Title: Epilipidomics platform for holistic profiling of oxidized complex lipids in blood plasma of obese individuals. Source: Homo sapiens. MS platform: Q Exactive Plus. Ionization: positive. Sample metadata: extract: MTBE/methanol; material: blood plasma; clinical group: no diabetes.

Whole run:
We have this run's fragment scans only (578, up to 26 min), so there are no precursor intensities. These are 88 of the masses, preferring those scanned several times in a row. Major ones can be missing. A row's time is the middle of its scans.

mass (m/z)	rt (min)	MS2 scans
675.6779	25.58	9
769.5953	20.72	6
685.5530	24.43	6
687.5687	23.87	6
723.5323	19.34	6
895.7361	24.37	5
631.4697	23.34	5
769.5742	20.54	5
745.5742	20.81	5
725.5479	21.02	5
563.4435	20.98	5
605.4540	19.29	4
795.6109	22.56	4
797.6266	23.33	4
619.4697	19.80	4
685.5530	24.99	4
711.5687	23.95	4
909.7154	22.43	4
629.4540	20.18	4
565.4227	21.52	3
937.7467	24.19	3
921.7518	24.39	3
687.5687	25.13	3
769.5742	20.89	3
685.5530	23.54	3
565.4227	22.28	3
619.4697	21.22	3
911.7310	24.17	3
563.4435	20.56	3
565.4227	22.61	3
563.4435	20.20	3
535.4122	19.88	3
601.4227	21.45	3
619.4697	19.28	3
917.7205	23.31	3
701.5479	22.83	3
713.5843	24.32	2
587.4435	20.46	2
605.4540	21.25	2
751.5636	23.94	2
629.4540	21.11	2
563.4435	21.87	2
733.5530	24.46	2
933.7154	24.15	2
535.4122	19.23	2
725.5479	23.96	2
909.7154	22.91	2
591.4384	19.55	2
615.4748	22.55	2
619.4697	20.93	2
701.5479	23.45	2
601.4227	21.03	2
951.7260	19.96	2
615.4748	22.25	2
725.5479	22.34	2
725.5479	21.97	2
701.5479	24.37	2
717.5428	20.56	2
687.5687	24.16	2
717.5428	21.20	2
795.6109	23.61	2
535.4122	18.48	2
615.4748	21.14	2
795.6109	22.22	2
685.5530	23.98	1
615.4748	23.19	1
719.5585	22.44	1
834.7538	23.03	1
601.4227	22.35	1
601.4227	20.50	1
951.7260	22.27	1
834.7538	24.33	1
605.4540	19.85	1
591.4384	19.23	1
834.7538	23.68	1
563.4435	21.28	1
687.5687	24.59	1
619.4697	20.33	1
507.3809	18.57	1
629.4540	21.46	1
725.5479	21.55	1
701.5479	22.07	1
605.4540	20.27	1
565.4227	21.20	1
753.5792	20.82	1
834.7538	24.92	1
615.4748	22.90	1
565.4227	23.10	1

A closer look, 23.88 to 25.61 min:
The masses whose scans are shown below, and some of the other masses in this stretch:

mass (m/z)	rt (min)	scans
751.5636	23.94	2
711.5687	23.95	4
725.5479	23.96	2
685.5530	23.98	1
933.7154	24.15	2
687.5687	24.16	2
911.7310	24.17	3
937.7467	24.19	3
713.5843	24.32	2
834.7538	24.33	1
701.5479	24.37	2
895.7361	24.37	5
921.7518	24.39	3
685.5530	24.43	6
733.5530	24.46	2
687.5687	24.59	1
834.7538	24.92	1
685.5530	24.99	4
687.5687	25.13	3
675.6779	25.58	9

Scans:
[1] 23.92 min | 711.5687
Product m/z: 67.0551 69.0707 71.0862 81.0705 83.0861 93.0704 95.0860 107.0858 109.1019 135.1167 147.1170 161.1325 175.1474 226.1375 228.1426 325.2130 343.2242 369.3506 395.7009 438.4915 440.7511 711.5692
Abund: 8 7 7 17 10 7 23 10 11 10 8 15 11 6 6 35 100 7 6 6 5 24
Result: Ion formula probably C47H76NaO3+.

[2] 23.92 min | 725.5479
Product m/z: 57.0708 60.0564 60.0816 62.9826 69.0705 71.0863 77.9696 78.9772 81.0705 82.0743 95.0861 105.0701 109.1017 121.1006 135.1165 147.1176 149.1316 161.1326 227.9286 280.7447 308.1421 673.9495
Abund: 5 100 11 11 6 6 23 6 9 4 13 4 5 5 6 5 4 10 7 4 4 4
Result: Small ions: 147.1176 C11H15+, 109.1017 C8H13+, 95.0861 C7H11+, 81.0705 C6H9+, 71.0863 C5H11+, 69.0705 C5H9+.

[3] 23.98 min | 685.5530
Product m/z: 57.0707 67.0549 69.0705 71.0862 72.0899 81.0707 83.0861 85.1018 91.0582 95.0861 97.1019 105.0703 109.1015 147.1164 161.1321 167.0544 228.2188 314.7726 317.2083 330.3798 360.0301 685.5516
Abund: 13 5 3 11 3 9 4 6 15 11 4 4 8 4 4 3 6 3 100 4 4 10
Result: Ion formula probably C45H74NaO3+.

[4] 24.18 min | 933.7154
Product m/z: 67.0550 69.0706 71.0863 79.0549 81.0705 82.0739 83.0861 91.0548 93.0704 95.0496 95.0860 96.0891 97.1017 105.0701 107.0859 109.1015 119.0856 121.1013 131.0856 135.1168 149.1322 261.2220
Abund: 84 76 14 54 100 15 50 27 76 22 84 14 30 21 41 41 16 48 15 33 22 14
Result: Small ions: 131.0856 C10H11+, 121.1013 C9H13+, 119.0856 C9H11+, 109.1015 C8H13+, 107.0859 C8H11+, 105.0701 C8H9+, 97.1017 C7H13+, 95.0860 C7H11+, 95.0496 C6H7O+, 93.0704 C7H9+, 91.0548 C7H7+, 83.0861 C6H11+, 81.0705 C6H9+, 79.0549 C6H7+. Commonly read as 91.0548 (benzyl or tropylium), though other structures fit.

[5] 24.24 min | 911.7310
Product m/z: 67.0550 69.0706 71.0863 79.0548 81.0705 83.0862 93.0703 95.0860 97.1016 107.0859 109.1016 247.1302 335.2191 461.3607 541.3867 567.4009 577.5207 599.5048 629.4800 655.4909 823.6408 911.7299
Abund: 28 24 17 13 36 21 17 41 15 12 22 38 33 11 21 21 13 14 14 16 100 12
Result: Ion formula probably C55H100NaO8+. This scan alone may not settle the call.
Annotated peaks: 911.7299 = C55H100NaO8+ precursor; 629.4800 = C39H65O6+; 461.3607 = C27H50NaO4+; 109.1016 = C8H13+; 107.0859 = C8H11+; 97.1016 = C7H13+; 95.0860 = C7H11+; 93.0703 = C7H9+; 83.0862 = C6H11+; 81.0705 = C6H9+; 79.0548 = C6H7+; 71.0863 = C5H11+; 69.0706 = C5H9+; 67.0550 = C5H7+

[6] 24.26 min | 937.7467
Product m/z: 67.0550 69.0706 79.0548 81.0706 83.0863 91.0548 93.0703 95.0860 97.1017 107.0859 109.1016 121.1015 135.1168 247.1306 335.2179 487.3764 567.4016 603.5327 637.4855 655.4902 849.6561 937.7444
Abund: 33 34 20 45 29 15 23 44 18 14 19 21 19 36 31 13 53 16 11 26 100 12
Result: Ion formula probably C57H102NaO8+.
Annotated peaks: 937.7444 = C57H102NaO8+ precursor; 487.3764 = C29H52NaO4+; 247.1306 = C13H20NaO3+; 135.1168 = C10H15+; 121.1015 = C9H13+; 109.1016 = C8H13+; 107.0859 = C8H11+; 97.1017 = C7H13+; 95.0860 = C7H11+; 93.0703 = C7H9+; 91.0548 = C7H7+; 83.0863 = C6H11+; 81.0706 = C6H9+; 79.0548 = C6H7+; 69.0706 = C5H9+; 67.0550 = C5H7+

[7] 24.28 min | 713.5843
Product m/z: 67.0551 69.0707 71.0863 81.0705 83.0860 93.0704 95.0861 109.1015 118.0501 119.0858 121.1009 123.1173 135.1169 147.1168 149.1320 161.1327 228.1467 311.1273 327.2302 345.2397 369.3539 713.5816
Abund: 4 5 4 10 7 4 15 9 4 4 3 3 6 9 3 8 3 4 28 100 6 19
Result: Small ions: 161.1327 C12H17+, 109.1015 C8H13+, 95.0861 C7H11+, 83.0860 C6H11+, 81.0705 C6H9+.

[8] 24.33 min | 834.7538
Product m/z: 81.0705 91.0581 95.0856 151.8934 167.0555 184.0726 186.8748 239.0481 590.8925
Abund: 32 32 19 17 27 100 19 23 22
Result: Small ions: 95.0856 C7H11+, 81.0705 C6H9+.

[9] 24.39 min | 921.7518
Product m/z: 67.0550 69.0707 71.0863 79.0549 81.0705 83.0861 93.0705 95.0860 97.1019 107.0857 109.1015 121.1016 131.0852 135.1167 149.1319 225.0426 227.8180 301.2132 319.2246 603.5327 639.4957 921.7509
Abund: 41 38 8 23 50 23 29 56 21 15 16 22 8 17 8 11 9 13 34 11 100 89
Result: Ion formula probably C57H102NaO7+. Likely class: Glycerolipids.
Annotated peaks: 921.7509 = C57H102NaO7+ precursor; 135.1167 = C10H15+; 131.0852 = C10H11+; 121.1016 = C9H13+; 109.1015 = C8H13+; 107.0857 = C8H11+; 97.1019 = C7H13+; 95.0860 = C7H11+; 93.0705 = C7H9+; 83.0861 = C6H11+; 81.0705 = C6H9+; 79.0549 = C6H7+; 71.0863 = C5H11+; 69.0707 = C5H9+; 67.0550 = C5H7+

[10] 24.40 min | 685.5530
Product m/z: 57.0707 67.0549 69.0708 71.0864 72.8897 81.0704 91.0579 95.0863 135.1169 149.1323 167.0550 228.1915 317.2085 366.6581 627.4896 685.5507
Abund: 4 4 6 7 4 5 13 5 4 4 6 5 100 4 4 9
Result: Ion formula probably C45H74NaO3+.

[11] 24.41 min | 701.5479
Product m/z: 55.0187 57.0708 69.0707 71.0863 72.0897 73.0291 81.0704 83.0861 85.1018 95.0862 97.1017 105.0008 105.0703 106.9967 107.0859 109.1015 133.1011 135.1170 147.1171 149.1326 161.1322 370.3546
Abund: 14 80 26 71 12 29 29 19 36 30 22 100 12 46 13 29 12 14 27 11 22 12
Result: Small ions: 149.1326 C11H17+, 147.1171 C11H15+, 135.1170 C10H15+, 109.1015 C8H13+, 107.0859 C8H11+, 105.0703 C8H9+, 97.1017 C7H13+, 95.0862 C7H11+, 85.1018 C6H13+, 83.0861 C6H11+, 81.0704 C6H9+, 73.0291 C3H5O2+, 71.0863 C5H11+.

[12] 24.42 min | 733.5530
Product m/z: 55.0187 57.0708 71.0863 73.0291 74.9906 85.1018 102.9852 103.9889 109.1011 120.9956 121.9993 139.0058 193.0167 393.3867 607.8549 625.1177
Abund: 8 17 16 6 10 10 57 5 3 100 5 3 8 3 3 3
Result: Small ions: 85.1018 C6H13+, 73.0291 C3H5O2+, 71.0863 C5H11+.

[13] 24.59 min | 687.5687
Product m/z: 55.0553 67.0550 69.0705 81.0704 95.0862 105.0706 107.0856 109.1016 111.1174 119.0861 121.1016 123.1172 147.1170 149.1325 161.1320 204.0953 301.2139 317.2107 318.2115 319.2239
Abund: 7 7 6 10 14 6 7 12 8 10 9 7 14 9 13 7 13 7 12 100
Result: Ion formula probably C45H76NaO3+.

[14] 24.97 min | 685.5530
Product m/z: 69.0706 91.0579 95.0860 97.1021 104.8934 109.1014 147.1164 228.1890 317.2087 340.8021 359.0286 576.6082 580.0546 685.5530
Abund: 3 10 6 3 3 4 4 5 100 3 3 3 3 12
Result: Ion formula probably C45H74NaO3+. This scan alone may not settle the call.

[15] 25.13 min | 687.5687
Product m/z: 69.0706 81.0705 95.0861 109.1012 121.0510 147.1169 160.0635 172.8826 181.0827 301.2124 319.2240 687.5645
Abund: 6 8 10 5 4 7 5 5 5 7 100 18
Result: Ion formula probably C45H76NaO3+. This scan alone may not settle the call.

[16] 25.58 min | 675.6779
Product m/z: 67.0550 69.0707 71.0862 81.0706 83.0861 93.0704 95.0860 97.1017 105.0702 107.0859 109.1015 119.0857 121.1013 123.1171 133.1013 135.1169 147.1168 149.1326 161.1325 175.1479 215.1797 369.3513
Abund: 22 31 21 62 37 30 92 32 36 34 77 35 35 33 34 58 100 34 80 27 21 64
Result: Small ions: 133.1013 C10H13+, 123.1171 C9H15+, 121.1013 C9H13+, 119.0857 C9H11+, 109.1015 C8H13+, 107.0859 C8H11+, 105.0702 C8H9+, 97.1017 C7H13+, 95.0860 C7H11+, 93.0704 C7H9+, 83.0861 C6H11+, 81.0706 C6H9+, 71.0862 C5H11+.

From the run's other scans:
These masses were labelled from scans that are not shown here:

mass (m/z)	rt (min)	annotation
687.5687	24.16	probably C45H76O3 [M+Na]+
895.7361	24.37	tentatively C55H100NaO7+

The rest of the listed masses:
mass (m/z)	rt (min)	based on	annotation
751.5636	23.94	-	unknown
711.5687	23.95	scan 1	tentatively C47H76NaO3+
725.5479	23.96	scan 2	unknown
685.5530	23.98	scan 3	tentatively C45H74NaO3+
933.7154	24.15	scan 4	unknown
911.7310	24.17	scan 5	tentatively C55H100NaO8+
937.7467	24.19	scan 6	tentatively C57H102NaO8+
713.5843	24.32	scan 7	unknown
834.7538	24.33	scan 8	unknown
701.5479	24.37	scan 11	unknown
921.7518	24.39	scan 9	tentatively C57H102NaO7+
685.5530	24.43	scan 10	tentatively C45H74NaO3+
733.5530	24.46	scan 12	unknown
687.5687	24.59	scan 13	tentatively C45H76NaO3+
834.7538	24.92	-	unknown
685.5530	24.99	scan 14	tentatively C45H74NaO3+
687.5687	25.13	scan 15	tentatively C45H76NaO3+
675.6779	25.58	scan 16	unknown